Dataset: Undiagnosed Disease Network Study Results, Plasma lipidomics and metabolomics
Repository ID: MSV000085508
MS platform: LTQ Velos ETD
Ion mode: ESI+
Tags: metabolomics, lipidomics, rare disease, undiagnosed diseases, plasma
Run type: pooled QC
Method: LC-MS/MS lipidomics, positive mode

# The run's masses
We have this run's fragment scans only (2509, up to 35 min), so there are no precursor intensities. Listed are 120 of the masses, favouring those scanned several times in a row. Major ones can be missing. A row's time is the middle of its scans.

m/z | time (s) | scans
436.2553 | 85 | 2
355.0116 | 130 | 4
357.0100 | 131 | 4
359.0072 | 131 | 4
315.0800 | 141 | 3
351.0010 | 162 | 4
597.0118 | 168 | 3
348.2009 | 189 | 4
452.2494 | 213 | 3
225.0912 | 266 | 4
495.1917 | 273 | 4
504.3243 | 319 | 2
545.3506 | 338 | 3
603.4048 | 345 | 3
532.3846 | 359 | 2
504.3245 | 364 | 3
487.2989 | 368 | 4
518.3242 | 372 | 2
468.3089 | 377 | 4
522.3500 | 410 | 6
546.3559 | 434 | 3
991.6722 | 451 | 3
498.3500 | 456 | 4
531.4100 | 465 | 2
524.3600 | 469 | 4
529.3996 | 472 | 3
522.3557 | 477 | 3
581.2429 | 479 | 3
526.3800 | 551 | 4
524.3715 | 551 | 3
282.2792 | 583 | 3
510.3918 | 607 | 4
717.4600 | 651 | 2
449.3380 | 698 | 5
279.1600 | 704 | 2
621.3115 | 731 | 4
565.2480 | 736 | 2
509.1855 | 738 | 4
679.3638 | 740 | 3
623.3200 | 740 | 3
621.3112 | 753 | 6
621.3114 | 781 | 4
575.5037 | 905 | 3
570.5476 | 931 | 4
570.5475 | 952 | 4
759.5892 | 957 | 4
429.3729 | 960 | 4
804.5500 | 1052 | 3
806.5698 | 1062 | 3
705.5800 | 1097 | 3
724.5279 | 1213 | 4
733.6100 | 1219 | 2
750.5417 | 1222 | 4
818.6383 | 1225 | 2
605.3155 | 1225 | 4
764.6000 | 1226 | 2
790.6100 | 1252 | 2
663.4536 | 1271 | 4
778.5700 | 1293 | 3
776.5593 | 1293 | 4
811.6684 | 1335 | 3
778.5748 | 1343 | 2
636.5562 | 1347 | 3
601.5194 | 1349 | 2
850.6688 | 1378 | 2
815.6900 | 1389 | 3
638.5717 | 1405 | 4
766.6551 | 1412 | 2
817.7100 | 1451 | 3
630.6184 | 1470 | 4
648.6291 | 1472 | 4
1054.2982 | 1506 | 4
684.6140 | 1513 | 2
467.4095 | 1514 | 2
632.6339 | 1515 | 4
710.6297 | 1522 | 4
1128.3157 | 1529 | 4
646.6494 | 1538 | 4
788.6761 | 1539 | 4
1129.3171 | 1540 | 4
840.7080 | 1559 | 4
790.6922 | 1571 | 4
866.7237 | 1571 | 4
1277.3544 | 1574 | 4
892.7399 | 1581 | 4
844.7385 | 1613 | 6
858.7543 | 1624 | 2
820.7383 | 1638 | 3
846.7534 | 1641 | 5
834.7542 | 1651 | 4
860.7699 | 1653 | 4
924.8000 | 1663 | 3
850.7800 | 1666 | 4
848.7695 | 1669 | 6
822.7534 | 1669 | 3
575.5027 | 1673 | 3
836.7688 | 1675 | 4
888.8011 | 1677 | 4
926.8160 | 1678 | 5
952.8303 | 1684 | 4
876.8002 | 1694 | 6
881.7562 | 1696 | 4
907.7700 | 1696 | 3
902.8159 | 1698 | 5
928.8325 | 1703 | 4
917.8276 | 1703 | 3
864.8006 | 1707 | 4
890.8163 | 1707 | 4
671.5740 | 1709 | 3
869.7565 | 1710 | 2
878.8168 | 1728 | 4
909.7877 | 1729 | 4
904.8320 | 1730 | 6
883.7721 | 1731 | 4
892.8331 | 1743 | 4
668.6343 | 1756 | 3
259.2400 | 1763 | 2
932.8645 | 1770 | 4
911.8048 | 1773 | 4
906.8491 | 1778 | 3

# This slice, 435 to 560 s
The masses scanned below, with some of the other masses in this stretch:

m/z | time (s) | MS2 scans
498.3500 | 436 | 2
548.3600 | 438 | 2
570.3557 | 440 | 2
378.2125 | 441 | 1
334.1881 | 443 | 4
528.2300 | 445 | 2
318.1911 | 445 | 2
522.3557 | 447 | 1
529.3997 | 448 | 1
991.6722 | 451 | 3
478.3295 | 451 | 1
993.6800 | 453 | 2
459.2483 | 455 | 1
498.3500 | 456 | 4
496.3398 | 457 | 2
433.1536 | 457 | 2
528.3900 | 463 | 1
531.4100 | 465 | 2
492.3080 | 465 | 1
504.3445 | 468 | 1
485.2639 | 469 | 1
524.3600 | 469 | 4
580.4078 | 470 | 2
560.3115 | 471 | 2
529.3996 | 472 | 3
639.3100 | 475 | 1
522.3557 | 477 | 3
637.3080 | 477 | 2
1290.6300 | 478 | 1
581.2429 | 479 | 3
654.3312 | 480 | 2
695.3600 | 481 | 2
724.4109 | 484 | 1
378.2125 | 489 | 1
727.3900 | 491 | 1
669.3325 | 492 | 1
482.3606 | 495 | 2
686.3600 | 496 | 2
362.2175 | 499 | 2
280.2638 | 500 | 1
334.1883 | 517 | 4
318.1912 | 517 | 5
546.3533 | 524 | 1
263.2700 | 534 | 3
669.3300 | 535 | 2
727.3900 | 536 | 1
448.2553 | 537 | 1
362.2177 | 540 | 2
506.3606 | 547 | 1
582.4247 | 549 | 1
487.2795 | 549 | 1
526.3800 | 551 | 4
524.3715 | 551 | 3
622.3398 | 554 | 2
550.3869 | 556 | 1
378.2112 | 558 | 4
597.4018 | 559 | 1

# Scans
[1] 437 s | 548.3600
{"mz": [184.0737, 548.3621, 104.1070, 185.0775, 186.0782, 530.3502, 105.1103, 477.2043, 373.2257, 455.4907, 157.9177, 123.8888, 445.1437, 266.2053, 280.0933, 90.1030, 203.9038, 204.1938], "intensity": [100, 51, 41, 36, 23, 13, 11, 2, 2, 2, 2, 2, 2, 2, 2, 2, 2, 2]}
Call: Losses from the precursor: H2O to 530.3502. Small ions: 104.1070 C5H14NO+.

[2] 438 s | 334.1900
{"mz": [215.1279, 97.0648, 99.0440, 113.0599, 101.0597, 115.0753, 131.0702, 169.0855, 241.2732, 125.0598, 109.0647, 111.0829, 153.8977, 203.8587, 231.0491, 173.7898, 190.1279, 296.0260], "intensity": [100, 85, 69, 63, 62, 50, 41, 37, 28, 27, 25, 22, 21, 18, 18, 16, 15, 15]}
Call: Small ions: 125.0598 C7H9O2+, 113.0599 C6H9O2+, 97.0648 C6H9O+.

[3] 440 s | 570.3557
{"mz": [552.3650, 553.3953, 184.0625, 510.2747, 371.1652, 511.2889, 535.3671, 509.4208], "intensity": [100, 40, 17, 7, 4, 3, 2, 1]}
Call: Ion formula C30H53NO7P+; adduct and structure open. This scan alone may not settle the call. Much of the strong signal is not assigned to this ion.

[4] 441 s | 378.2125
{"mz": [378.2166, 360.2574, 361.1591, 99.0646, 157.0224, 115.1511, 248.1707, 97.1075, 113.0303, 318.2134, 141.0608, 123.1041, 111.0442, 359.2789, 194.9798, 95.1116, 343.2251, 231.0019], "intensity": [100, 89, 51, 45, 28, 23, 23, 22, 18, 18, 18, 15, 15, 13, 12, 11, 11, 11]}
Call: Small ions: 111.0442 C6H7O2+.

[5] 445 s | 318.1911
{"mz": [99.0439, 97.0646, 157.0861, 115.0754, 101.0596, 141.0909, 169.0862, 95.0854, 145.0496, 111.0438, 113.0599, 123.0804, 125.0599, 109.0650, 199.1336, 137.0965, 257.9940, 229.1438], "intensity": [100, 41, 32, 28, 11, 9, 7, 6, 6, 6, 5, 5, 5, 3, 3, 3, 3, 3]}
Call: Ion C15H28NO6+, likely [M+NH4]+ of C15H24O6; structure open. (p = 0.87).
Chance of each structure for C15H24O6 [M+NH4]+: CC=COC1C(C2COC(C)(C)O2)OC2OC(C)(C)OC21 (11%); something else (89%)
Peak assignments: 95.0854: C7H11+; 97.0646: C6H9O+; 99.0439: C5H7O2+; 101.0596: C5H9O2+; 111.0438: C6H7O2+; 113.0599: C6H9O2+; 115.0754: C6H11O2+; 123.0804: C8H11O+ (loss of C7H17NO5); 125.0599: C7H9O2+ (loss of C8H19NO4); 141.0909: C8H13O2+ (loss of C7H15NO4); 145.0496: C6H9O4+ (loss of C9H19NO2); 157.0861: C8H13O3+ (loss of C7H15NO3); 169.0862: C9H13O3+ (loss of C6H15NO3)

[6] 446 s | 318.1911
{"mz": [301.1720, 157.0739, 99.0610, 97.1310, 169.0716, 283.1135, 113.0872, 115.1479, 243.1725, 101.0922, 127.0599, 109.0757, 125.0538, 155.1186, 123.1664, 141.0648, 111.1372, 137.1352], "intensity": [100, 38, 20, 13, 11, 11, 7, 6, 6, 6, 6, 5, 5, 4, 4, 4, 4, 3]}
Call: Ion formula C15H28NO6+; adduct and structure open. This scan alone may not settle the call.

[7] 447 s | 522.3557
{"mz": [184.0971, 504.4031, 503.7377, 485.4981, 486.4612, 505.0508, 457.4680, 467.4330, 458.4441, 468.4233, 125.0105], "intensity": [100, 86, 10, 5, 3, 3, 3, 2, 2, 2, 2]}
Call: Tentative composition C26H53NO7P+. This scan alone may not settle the call. (p = 0.70).
Peak assignments: 184.0971: C9H14NO3+

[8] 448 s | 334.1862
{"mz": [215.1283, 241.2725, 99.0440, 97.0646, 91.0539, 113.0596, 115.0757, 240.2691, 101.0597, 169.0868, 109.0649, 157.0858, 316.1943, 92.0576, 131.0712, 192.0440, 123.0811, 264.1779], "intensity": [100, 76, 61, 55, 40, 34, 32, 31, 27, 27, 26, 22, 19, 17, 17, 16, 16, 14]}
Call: Ion C15H28NO7+, likely [M+NH4]+ of C15H24O7; structure open. This scan alone may not settle the call. (p = 0.74).
Peak assignments: 91.0539: C7H7+; 97.0646: C6H9O+; 99.0440: C5H7O2+; 101.0597: C5H9O2+; 109.0649: C7H9O+; 113.0596: C6H9O2+; 115.0757: C6H11O2+; 123.0811: C8H11O+; 131.0712: C6H11O3+; 157.0858: C8H13O3+ (loss of C7H15NO4); 169.0868: C9H13O3+ (loss of C6H15NO4); 215.1283: C11H19O4+ (loss of C4H9NO3)

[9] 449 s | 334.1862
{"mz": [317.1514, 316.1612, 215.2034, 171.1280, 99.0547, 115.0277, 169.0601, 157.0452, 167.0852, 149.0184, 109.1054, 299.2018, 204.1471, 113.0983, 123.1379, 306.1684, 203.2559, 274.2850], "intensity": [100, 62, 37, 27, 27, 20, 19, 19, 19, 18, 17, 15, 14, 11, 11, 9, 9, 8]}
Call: Ion formula C15H28NO7+; adduct and structure open. This scan alone may not settle the call.

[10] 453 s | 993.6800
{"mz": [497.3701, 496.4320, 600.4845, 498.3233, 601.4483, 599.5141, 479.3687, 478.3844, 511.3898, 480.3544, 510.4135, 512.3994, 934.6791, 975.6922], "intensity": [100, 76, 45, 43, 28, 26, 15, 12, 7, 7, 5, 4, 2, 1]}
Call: Tentative composition C48H101N2O14P2+. The selected precursor is its M+2 isotope peak. (p = 0.85)

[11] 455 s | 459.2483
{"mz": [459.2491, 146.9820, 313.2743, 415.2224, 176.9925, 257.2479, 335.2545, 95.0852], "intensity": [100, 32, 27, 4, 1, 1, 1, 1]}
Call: Tentatively C=COP(=O)(O)OCC(O)COC(=O)CCCCCCCCCCCCCCC or a related isomer (C21H41O7P, [M+Na]+). (p = 0.51). Likely class: Glycerophospholipids.
Chance of each structure for C21H41O7P [M+Na]+: C=COP(=O)(O)OCC(O)COC(=O)CCCCCCCCCCCCCCC (25%); CCCCCCCCCCCCCCCC(=O)OCC(O)COP1(=O)OCCO1 (in silico) (10%); something else (65%)
Peak assignments: 146.9820: C2H5NaO4P+; 313.2743: C19H37O3+ (loss of C2H4NaO4P); 415.2224: C19H37NaO6P+ (loss of C2H4O); 459.2491: C21H41NaO7P+ (precursor)

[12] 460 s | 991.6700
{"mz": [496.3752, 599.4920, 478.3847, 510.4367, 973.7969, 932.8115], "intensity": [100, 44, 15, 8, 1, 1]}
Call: Ion formula C48H101N2O14P2+; adduct and structure open. This scan alone may not settle the call. (p = 0.94).
Peak assignments: 496.3752: C25H55NO6P+

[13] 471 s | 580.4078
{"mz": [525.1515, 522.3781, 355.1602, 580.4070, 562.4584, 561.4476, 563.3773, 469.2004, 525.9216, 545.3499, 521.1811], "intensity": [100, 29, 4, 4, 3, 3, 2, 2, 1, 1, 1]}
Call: Tentative composition C28H59N3O7P+. This scan alone may not settle the call. Much of the strong signal is not assigned to this ion.

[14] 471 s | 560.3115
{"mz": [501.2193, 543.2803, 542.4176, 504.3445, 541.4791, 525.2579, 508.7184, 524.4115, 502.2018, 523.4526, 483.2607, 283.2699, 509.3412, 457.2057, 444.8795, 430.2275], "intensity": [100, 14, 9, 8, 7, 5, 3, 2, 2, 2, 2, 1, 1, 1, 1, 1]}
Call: Ion formula C26H52KNO7P+; adduct and structure open. This scan alone may not settle the call. Much of the strong signal is not assigned to this ion.

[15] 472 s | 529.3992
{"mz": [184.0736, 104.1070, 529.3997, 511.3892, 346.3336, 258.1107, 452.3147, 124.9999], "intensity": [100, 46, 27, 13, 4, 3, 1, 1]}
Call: Ranked ion formulas (unconfirmed): C32H53N2O4+, score 0.77. Top candidate: [M+H]+ of C32H52N2O4. Assuming C32H53N2O4+: assigned ions: 511.3892 C32H51N2O3+, 104.1070 C5H14NO+. Losses from the precursor: H2O to 511.3892.

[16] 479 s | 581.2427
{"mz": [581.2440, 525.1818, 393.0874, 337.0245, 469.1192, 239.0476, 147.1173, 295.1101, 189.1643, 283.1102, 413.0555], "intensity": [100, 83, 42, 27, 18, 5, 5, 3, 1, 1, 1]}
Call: Ranked ion formulas (unconfirmed): C29H43O8P2+, score 0.18. Losses from the precursor: C4H8 to 525.1818. Small ions: 147.1173 C11H15+.

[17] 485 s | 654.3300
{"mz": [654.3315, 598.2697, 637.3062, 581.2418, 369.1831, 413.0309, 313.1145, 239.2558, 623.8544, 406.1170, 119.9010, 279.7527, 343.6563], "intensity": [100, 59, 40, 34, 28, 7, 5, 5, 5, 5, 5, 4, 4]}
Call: Tentative composition C33H54NO8P2+. This scan alone may not settle the call. (p = 0.78).
Peak assignments: 369.1831: C19H30O5P+; 406.1170: C16H26NO7P2+; 581.2418: C29H43O8P2+ (loss of C4H11N); 598.2697: C29H46NO8P2+ (loss of C4H8); 637.3062: C33H51O8P2+ (loss of NH3); 654.3315: C33H54NO8P2+ (precursor)

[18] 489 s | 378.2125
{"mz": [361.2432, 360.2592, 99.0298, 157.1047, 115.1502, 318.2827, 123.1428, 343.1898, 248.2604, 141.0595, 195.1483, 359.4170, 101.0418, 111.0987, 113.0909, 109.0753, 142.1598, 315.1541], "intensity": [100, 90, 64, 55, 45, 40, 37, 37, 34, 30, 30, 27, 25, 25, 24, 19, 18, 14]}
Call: Tentative composition C17H32NO8+. This scan alone may not settle the call.

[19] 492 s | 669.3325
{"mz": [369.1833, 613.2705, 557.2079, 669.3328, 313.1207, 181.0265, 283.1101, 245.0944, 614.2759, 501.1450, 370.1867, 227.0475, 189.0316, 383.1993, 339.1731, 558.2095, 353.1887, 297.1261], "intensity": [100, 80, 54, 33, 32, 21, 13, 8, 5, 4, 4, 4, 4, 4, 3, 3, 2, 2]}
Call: Ranked ion formulas (unconfirmed): C41H46N2NaO5+, score 0.10. Losses from the precursor: C4H8 to 613.2705.

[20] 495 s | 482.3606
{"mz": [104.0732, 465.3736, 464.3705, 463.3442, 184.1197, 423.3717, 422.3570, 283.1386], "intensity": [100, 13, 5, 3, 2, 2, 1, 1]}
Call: Ion formula C24H53NO6P+; adduct and structure open. This scan alone may not settle the call. Much of the strong signal is not assigned to this ion.

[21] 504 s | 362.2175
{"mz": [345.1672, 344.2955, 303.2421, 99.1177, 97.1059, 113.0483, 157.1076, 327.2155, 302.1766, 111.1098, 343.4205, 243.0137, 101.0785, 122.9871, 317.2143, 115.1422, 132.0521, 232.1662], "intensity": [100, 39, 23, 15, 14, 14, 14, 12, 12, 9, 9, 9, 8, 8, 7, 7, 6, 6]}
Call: Ion formula C17H32NO7+; adduct and structure open. This scan alone may not settle the call.

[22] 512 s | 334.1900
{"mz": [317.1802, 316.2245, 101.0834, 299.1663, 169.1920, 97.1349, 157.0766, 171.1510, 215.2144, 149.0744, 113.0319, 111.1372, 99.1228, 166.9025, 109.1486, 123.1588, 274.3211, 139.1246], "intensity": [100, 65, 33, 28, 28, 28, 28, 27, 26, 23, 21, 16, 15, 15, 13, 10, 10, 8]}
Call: Small ions: 157.0766 C10H9N2+.

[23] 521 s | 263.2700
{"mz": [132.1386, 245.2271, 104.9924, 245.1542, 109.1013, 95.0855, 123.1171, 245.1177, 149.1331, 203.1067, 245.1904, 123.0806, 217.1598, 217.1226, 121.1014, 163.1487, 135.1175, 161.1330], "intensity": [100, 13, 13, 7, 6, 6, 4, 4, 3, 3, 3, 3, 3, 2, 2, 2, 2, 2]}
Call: Tentative composition C14H35N2O2+. (p = 0.74).
Peak assignments: 95.0855: C7H11+; 109.1013: C8H13+; 123.1171: C9H15+; 132.1386: C7H18NO+ (loss of C7H17NO)

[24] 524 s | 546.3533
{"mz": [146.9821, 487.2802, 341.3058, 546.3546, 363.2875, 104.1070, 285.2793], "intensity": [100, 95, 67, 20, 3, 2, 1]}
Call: Probably LPC 18:0, C26H54NO7P, as [M+Na]+. (p = 0.74).
Peak assignments: 146.9821: C2H5NaO4P+; 341.3058: C21H41O3+; 487.2802: C23H45NaO7P+ (loss of C3H9N); 546.3546: C26H54NNaO7P+ (precursor)

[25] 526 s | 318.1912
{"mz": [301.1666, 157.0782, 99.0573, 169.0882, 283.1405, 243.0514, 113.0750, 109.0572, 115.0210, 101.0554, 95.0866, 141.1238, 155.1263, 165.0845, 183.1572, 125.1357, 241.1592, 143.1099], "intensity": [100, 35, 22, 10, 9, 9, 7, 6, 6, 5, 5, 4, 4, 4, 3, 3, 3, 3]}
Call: Ion formula C15H28NO6+; adduct and structure open. This scan alone may not settle the call.

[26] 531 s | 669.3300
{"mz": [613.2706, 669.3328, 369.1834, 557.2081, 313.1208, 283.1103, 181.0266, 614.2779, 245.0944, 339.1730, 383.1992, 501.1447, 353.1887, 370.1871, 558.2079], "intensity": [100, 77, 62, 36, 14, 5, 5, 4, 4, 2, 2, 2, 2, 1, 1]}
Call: Ranked ion formulas (unconfirmed): C41H46N2NaO5+, score 0.40. Losses from the precursor: C4H8 to 613.2706.

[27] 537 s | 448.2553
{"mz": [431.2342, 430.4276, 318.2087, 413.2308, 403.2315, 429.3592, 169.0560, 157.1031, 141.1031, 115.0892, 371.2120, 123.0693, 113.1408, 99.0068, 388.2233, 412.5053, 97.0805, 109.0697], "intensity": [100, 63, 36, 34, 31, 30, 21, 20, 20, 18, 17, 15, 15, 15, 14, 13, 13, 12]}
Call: Small ions: 141.1031 C7H13N2O+.

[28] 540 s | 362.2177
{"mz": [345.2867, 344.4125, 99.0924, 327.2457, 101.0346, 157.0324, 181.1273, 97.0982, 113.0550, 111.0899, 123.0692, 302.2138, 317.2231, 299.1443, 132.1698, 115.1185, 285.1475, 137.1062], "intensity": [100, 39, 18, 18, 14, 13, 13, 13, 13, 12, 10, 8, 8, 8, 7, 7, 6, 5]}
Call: Ion formula C17H32NO7+; adduct and structure open. This scan alone may not settle the call.

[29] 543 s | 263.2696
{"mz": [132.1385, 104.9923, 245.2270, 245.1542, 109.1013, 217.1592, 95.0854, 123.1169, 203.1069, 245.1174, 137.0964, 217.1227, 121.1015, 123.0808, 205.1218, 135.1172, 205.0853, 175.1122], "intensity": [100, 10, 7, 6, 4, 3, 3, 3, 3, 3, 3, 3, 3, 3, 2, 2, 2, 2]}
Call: Tentative composition C14H35N2O2+. (p = 0.74).
Peak assignments: 109.1013: C8H13+; 132.1385: C7H18NO+ (loss of C7H17NO)

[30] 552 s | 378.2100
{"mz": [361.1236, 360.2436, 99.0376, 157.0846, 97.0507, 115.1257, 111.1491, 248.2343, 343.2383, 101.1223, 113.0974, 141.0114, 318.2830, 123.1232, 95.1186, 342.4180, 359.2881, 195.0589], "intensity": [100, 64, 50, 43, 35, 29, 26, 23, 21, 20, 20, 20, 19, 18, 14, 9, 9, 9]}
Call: Small ions: 97.0507 C3H5N4+.

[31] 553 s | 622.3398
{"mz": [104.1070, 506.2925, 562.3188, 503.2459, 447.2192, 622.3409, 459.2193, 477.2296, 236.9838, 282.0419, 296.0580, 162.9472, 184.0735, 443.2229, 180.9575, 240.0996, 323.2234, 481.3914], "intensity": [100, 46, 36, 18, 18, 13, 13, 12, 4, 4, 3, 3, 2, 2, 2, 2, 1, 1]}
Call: Losses from the precursor: C2H4O2 to 562.3188. Small ions: 104.1070 C5H14NO+.

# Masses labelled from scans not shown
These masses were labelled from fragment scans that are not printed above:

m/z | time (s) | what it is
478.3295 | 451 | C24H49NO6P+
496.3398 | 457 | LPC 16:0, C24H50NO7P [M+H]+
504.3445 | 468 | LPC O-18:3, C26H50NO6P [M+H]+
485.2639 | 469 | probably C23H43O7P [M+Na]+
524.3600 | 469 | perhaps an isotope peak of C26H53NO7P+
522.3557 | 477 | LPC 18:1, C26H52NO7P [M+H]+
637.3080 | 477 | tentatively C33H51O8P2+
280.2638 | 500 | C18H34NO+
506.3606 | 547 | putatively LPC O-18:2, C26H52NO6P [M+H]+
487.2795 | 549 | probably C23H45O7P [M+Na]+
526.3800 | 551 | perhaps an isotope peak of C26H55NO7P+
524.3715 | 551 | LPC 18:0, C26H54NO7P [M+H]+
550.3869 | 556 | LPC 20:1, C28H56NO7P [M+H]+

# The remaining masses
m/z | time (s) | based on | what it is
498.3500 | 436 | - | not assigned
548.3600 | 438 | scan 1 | not assigned
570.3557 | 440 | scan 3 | probably C30H53NO7P+ (the spectrum may be mixed)
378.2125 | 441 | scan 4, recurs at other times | not assigned (perhaps background, or a peak's tail)
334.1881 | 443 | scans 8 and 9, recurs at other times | probably C15H24O7 [M+NH4]+ (perhaps background, or a peak's tail)
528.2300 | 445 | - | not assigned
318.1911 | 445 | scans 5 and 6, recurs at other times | probably C15H24O6 [M+NH4]+ (perhaps background, or a peak's tail)
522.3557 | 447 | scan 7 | tentatively C26H53NO7P+
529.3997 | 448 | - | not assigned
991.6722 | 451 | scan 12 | probably C48H101N2O14P2+
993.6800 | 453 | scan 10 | perhaps an isotope peak of C48H101N2O14P2+
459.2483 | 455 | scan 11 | tentatively C=COP(=O)(O)OCC(O)COC(=O)CCCCCCCCCCCCCCC or an isomer, C21H41O7P [M+Na]+
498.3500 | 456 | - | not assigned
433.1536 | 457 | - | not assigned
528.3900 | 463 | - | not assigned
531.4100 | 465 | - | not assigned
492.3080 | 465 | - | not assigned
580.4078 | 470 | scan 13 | tentatively C28H59N3O7P+ (the spectrum may be mixed)
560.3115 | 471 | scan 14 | probably C26H52KNO7P+ (the spectrum may be mixed)
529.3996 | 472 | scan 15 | not assigned
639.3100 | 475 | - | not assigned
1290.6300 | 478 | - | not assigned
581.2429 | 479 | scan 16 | not assigned
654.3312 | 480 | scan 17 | tentatively C33H54NO8P2+
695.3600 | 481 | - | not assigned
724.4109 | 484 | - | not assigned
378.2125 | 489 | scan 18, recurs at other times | tentatively C17H32NO8+ (perhaps background, or a peak's tail)
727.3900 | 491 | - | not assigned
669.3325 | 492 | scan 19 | not assigned
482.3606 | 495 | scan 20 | probably C24H53NO6P+ (the spectrum may be mixed)
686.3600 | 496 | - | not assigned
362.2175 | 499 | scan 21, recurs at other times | probably C17H32NO7+ (perhaps background, or a peak's tail)
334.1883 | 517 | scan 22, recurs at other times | not assigned (perhaps background, or a peak's tail)
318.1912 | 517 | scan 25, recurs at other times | probably C15H28NO6+ (perhaps background, or a peak's tail)
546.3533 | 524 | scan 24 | likely LPC 18:0, C26H54NO7P [M+Na]+
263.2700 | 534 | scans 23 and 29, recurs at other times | tentatively C14H35N2O2+ (perhaps background, or a peak's tail)
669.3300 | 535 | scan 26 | not assigned
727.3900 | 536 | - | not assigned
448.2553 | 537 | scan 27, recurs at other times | not assigned (perhaps background, or a peak's tail)
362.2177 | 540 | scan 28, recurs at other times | probably C17H32NO7+ (perhaps background, or a peak's tail)
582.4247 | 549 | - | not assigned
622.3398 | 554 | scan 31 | not assigned
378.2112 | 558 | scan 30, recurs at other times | not assigned (perhaps background, or a peak's tail)
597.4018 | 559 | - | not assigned